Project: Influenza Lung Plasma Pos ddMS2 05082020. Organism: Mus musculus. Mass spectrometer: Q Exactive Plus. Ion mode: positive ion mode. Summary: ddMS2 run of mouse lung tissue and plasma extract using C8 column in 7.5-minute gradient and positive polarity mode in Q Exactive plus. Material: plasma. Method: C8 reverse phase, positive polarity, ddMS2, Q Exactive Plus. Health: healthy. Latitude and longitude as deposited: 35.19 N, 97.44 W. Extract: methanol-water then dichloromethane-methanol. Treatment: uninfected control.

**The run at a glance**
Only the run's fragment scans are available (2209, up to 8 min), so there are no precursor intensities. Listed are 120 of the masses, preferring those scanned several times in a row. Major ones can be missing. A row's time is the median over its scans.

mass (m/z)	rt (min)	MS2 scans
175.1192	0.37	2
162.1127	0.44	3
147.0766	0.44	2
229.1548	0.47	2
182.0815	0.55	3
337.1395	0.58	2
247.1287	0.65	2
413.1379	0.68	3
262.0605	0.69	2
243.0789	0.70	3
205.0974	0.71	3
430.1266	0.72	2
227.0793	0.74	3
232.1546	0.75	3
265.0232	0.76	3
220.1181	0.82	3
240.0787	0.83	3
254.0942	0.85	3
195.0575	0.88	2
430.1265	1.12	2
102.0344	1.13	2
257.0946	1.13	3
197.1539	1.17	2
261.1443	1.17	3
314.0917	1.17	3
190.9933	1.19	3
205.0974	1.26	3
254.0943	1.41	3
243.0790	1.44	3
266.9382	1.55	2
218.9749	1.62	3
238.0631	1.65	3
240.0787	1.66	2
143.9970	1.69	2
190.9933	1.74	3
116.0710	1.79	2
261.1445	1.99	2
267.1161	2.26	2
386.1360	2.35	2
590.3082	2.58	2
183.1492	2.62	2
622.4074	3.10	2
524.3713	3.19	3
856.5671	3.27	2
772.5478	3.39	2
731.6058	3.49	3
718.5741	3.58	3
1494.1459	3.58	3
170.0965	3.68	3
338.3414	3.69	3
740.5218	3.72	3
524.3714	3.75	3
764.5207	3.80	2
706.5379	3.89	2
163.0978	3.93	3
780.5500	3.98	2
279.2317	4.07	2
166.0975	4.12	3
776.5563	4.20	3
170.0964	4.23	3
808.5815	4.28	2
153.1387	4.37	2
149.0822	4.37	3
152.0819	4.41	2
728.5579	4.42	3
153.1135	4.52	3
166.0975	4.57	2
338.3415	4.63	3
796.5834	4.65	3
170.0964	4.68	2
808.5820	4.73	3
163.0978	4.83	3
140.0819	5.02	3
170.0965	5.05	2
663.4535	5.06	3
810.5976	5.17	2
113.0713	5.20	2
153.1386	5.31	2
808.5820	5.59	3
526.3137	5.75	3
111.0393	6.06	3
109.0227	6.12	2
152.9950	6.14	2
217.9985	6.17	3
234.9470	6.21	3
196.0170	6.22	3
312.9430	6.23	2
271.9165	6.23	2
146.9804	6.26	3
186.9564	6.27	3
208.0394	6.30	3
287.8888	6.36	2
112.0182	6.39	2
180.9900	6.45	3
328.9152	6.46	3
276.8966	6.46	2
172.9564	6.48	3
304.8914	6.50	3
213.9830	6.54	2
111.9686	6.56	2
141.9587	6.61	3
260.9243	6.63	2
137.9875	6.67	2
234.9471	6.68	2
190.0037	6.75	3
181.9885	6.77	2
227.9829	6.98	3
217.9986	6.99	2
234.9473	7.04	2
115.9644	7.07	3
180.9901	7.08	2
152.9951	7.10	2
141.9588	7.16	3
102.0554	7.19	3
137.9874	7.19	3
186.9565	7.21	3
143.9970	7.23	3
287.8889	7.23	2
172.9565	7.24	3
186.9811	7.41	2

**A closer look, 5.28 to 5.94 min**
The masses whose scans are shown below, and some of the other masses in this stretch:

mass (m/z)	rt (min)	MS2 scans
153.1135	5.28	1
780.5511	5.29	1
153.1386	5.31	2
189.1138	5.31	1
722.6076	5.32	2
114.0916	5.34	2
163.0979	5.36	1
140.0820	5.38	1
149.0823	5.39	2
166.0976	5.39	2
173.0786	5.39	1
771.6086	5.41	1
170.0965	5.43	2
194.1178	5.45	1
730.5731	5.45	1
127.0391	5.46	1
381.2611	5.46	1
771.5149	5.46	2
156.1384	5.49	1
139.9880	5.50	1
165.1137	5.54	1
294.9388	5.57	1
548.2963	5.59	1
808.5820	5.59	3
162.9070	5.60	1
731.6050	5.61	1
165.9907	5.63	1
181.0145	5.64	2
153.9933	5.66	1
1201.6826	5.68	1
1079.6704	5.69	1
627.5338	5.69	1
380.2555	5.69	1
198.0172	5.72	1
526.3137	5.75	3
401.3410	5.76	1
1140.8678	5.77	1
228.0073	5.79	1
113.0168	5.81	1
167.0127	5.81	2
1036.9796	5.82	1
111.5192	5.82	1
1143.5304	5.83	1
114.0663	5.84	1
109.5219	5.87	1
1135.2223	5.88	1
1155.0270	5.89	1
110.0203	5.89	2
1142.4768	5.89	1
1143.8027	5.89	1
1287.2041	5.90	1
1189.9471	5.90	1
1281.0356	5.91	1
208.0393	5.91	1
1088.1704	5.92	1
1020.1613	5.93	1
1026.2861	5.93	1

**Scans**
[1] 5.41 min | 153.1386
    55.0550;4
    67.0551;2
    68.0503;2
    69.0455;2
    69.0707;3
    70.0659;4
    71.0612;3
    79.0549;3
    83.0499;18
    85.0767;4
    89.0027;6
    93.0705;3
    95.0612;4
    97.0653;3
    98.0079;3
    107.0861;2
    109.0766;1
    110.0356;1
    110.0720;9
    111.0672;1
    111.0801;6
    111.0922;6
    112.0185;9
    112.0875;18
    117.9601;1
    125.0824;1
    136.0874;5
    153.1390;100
Precursor loses C3H6 to 111.0922, C5H8 to 85.0767. Best ion formula, uncertain: C9H17N2+. This scan alone may not settle the call.

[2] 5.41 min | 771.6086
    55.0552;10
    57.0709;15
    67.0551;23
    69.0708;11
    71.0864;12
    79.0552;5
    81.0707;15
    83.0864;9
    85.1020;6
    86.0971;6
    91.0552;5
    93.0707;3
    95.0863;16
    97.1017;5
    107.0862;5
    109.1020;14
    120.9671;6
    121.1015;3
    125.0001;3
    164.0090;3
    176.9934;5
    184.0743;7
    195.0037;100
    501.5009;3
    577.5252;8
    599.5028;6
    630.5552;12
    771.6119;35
Best ion formula, uncertain: C46H84NaO7+. This ion alone may not settle the call.

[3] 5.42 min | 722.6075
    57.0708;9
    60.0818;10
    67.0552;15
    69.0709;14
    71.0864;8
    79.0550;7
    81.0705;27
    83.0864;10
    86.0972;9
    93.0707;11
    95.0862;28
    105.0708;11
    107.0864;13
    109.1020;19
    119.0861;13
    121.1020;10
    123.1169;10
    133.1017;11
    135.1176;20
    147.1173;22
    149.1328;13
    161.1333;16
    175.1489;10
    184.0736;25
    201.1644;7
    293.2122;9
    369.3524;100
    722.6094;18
Candidate ion formulas, none certain: C47H80NO4+ 0.82. Assuming C47H80NO4+: fragments: 369.3524 C27H45+, 147.1173 C11H15+, 95.0862 C7H11+, 81.0705 C6H9+.

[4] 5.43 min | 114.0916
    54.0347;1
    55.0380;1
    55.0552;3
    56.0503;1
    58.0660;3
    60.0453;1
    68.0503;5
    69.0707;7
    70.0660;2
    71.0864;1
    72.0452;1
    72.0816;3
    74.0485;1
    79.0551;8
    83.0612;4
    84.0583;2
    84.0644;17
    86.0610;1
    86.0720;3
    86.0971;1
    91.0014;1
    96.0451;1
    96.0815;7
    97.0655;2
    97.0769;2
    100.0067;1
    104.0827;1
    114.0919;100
Precursor loses H2O to 96.0815, H2O + NH3 to 79.0551, CH3NO to 69.0707, C2H6O to 68.0503. Peaks explained: 96.0815 C6H10N+, 79.0551 C6H7+, 72.0816 C4H10N+, 69.0707 C5H9+, 68.0503 C4H6N+, 55.0552 C4H7+. Composition C6H12NO+; not identified further.

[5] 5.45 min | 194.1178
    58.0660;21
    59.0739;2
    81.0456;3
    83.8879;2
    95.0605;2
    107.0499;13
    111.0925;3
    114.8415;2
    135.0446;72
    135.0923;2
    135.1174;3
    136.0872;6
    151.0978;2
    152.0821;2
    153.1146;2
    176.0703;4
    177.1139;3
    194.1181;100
Precursor loses C3H9N to 135.0446. Fragment formulas: 135.0446 C8H7O2+, 107.0499 C7H7O+, 58.0660 C3H8N+. C11H16NO2+; most likely C11H16NO2 as [M]+. No structure assigned.
Possible structures for C11H16NO2 [M]+ (probability): (4-carboxyphenyl)methyl-trimethylazanium, C[N+](C)(C)Cc1ccc(C(=O)O)cc1 0.57; (3-carboxyphenyl)methyl-trimethylazanium, C[N+](C)(C)Cc1cccc(C(=O)O)c1 0.06; something else 0.37

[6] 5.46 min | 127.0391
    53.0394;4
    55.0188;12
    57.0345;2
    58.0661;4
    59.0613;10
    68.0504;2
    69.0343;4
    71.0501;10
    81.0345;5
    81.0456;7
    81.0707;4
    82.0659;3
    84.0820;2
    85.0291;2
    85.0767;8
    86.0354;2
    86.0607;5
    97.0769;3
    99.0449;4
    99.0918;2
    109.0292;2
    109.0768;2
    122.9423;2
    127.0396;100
Precursor loses CO to 99.0449, C2H2O to 85.0291, CH2O2 to 81.0345, C2H2O3 to 53.0394. Small ions: 81.0456 C4H5N2+, 81.0345 C5H5O+, 71.0501 C4H7O+, 69.0343 C4H5O+, 55.0188 C3H3O+.

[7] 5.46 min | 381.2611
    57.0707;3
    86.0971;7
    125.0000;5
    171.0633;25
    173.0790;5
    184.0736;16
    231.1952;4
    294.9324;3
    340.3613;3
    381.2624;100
Small ions: 86.0971 C5H12N+, 57.0707 C4H9+.

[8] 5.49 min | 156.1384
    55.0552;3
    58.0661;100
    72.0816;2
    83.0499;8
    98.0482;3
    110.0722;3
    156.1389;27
Fragment formulas: 83.0499 C5H7O+, 58.0661 C3H8N+. Likely Triacetonamine, CC1(C)CC(=O)CC(C)(C)N1 (C9H17NO, [M+H]+). Likely class: Piperidines.
Possible structures for C9H17NO [M+H]+ (probability): Triacetonamine, CC1(C)CC(=O)CC(C)(C)N1 0.86; something else 0.14

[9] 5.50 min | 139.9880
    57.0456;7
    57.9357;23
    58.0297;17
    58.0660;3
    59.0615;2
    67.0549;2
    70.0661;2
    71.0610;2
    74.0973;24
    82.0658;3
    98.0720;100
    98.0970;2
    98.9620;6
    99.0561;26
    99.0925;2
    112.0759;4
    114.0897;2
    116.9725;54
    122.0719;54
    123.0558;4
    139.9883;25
No annotation.

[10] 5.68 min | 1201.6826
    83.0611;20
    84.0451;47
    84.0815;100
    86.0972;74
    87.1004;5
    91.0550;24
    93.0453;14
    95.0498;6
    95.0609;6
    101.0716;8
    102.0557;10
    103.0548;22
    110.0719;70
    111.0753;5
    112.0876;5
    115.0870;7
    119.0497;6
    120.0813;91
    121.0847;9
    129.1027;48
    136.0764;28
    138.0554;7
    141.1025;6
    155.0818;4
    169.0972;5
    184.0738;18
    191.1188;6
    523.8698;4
Small ions: 120.0813 C8H10N+, 110.0719 C5H8N3+, 86.0972 C5H12N+, 84.0815 C5H10N+, 84.0451 C4H6NO+. Often a marker: 120.0813 (phenylalanine immonium), 110.0719 (histidine immonium), 84.0815 (lysine or pipecolate immonium); isomers are possible.

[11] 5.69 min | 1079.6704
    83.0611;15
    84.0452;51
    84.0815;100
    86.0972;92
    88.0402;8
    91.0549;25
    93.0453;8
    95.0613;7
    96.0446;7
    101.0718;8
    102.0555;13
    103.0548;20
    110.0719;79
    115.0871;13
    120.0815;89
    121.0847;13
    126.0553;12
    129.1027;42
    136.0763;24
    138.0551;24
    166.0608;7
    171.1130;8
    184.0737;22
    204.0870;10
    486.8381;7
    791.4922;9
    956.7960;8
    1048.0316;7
Small ions: 120.0815 C8H10N+, 110.0719 C5H8N3+, 86.0972 C5H12N+, 84.0815 C5H10N+, 84.0452 C4H6NO+. Often a marker: 120.0815 (phenylalanine immonium), 110.0719 (histidine immonium), 84.0815 (lysine or pipecolate immonium); isomers are possible.

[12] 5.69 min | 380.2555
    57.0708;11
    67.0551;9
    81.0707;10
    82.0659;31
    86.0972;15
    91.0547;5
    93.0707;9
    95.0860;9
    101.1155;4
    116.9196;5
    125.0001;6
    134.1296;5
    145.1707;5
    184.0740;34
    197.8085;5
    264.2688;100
Assigned product ions: 184.0740 C5H15NO4P+, 86.0972 C5H12N+, 82.0659 C5H8N+. A weak lead: SPBP 18:1;O2, C18H38NO5P, [M+H]+. Some main peaks are unassigned, so the spectrum may be mixed.

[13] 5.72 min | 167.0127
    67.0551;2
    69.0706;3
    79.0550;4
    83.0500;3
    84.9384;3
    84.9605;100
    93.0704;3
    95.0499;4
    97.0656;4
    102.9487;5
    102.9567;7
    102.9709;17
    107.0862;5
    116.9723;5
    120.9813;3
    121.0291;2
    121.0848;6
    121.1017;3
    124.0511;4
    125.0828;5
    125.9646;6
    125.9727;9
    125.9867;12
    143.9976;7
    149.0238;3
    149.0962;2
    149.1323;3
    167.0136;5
Reads as inorganic or metal-containing ion.

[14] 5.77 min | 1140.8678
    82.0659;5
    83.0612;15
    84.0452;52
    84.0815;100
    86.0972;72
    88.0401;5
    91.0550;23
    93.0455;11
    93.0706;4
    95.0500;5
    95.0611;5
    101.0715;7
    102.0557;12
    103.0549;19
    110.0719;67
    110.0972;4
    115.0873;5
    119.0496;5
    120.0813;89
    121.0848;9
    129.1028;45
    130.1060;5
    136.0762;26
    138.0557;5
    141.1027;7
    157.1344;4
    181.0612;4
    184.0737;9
Small ions: 120.0813 C8H10N+, 110.0719 C5H8N3+, 86.0972 C5H12N+, 84.0815 C5H10N+, 84.0452 C4H6NO+. Often a marker: 120.0813 (phenylalanine immonium), 110.0719 (histidine immonium), 84.0815 (lysine or pipecolate immonium); isomers are possible.

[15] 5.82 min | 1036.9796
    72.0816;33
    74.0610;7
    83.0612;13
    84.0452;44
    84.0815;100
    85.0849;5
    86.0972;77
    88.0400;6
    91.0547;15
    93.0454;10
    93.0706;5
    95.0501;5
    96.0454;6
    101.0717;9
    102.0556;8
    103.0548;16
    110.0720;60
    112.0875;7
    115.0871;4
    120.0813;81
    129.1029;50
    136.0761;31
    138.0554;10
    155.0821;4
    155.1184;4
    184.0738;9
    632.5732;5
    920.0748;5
Small ions: 129.1029 C6H13N2O+, 120.0813 C8H10N+, 110.0720 C5H8N3+, 86.0972 C5H12N+, 84.0815 C5H10N+. Often a marker: 120.0813 (phenylalanine immonium), 110.0720 (histidine immonium), 84.0815 (lysine or pipecolate immonium); isomers are possible.

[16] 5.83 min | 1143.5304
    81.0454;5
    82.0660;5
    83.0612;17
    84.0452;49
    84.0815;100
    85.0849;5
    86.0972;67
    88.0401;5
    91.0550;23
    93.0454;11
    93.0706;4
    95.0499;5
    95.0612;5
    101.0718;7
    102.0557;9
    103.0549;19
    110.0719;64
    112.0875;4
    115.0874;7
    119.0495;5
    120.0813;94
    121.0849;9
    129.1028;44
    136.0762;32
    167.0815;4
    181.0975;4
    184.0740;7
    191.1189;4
Small ions: 120.0813 C8H10N+, 110.0719 C5H8N3+, 86.0972 C5H12N+, 84.0815 C5H10N+, 84.0452 C4H6NO+. Often a marker: 120.0813 (phenylalanine immonium), 110.0719 (histidine immonium), 84.0815 (lysine or pipecolate immonium); isomers are possible.

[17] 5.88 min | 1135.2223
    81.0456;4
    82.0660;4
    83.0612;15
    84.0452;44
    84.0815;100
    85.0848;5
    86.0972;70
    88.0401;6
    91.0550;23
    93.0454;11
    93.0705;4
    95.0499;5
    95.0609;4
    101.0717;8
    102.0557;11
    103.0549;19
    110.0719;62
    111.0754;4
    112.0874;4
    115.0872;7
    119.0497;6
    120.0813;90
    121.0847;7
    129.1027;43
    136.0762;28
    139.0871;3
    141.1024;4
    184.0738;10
Small ions: 120.0813 C8H10N+, 110.0719 C5H8N3+, 86.0972 C5H12N+, 84.0815 C5H10N+, 84.0452 C4H6NO+. Often a marker: 120.0813 (phenylalanine immonium), 110.0719 (histidine immonium), 84.0815 (lysine or pipecolate immonium); isomers are possible.

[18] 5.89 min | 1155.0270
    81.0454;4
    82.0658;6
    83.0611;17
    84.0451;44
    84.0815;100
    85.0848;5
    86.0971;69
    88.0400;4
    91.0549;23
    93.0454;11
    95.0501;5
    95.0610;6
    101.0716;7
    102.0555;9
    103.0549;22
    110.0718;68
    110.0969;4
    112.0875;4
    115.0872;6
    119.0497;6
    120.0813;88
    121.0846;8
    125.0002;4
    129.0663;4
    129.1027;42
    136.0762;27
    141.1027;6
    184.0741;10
Small ions: 120.0813 C8H10N+, 110.0718 C5H8N3+, 86.0971 C5H12N+, 84.0815 C5H10N+, 84.0451 C4H6NO+. Often a marker: 120.0813 (phenylalanine immonium), 110.0718 (histidine immonium), 84.0815 (lysine or pipecolate immonium); isomers are possible.

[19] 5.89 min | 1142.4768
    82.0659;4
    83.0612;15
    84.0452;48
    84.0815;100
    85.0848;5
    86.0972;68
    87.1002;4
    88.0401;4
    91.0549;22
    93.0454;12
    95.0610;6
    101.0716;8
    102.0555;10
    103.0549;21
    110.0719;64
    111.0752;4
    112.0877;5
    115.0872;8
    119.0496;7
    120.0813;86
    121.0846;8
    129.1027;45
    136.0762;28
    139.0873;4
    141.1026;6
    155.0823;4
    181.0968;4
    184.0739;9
Small ions: 120.0813 C8H10N+, 110.0719 C5H8N3+, 86.0972 C5H12N+, 84.0815 C5H10N+, 84.0452 C4H6NO+. Often a marker: 120.0813 (phenylalanine immonium), 110.0719 (histidine immonium), 84.0815 (lysine or pipecolate immonium); isomers are possible.

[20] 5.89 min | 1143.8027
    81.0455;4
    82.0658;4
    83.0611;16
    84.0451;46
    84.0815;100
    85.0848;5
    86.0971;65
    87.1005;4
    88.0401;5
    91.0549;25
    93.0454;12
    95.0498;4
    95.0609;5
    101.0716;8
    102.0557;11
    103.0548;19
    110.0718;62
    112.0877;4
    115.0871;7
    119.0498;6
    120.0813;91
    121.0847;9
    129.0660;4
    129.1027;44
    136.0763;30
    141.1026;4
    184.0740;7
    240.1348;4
Small ions: 120.0813 C8H10N+, 110.0718 C5H8N3+, 86.0971 C5H12N+, 84.0815 C5H10N+, 84.0451 C4H6NO+. Often a marker: 120.0813 (phenylalanine immonium), 110.0718 (histidine immonium), 84.0815 (lysine or pipecolate immonium); isomers are possible.

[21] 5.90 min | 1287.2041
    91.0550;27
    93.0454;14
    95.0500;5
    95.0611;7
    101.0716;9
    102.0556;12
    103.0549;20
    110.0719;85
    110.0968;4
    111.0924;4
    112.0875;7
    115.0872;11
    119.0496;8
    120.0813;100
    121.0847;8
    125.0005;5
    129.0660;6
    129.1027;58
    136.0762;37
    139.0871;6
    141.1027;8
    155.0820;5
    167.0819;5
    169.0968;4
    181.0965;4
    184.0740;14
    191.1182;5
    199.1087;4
Small ions: 120.0813 C8H10N+, 110.0719 C5H8N3+, 103.0549 C8H7+, 93.0454 C5H5N2+, 91.0550 C7H7+. Often a marker: 120.0813 (phenylalanine immonium), 110.0719 (histidine immonium), 91.0550 (benzyl or tropylium); isomers are possible.

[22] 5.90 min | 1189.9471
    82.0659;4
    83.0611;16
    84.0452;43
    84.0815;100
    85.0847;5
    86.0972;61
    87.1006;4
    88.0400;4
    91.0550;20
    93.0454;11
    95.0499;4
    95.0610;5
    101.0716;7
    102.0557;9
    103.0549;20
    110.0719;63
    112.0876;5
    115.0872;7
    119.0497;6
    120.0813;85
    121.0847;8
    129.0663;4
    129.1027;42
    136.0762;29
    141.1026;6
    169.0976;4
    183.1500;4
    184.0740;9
Small ions: 120.0813 C8H10N+, 110.0719 C5H8N3+, 86.0972 C5H12N+, 84.0815 C5H10N+, 84.0452 C4H6NO+. Often a marker: 120.0813 (phenylalanine immonium), 110.0719 (histidine immonium), 84.0815 (lysine or pipecolate immonium); isomers are possible.

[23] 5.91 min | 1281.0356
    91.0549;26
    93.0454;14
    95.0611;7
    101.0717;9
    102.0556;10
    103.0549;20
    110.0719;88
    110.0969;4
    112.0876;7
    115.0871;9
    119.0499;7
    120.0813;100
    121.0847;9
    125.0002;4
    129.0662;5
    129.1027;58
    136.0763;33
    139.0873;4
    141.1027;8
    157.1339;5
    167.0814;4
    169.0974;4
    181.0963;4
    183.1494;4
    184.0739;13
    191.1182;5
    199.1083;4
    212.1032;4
Small ions: 136.0763 C8H10NO+, 120.0813 C8H10N+, 110.0719 C5H8N3+, 103.0549 C8H7+, 91.0549 C7H7+. Often a marker: 136.0763 (tyrosine immonium), 120.0813 (phenylalanine immonium), 110.0719 (histidine immonium); isomers are possible.

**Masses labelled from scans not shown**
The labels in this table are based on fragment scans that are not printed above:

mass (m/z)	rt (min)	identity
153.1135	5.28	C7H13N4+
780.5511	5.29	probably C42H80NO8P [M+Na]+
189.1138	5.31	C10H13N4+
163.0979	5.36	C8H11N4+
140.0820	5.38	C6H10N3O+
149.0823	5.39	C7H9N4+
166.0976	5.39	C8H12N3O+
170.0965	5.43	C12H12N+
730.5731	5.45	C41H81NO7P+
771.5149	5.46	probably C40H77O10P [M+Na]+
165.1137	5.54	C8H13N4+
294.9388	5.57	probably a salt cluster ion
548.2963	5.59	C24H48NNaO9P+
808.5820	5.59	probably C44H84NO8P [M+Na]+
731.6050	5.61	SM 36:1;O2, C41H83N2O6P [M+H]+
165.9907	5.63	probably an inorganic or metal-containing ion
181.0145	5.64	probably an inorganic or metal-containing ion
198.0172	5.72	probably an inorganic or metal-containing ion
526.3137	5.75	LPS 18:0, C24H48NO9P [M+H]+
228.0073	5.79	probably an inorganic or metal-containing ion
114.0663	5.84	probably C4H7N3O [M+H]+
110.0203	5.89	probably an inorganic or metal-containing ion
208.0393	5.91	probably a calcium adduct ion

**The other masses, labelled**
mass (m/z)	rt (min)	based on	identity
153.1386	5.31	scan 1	tentatively C9H17N2+
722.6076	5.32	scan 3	unknown
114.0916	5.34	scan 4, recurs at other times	C6H12NO+ (perhaps background, or a peak's tail)
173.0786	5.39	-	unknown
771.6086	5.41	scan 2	tentatively C46H84NaO7+
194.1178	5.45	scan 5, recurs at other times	probably C11H16NO2 [M]+ (perhaps background, or a peak's tail)
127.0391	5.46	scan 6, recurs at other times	unknown (perhaps background, or a peak's tail)
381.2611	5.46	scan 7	unknown
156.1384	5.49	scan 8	likely Triacetonamine, C9H17NO [M+H]+, usually a lab contaminant
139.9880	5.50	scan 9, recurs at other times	unknown (perhaps background, or a peak's tail)
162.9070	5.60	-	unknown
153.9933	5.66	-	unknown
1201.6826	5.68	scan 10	unknown
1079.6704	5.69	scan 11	unknown
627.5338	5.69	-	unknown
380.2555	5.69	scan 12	tentatively SPBP 18:1;O2, C18H38NO5P [M+H]+ (the spectrum may be mixed)
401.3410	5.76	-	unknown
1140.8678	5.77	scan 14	unknown
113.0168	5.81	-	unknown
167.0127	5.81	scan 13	probably an inorganic or metal-containing ion
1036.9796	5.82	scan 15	unknown
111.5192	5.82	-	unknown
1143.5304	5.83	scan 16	unknown
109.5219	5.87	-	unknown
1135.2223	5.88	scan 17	unknown
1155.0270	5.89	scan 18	unknown
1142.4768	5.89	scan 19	unknown
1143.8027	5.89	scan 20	unknown
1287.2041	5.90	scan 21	unknown
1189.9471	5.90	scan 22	unknown
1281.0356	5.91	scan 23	unknown
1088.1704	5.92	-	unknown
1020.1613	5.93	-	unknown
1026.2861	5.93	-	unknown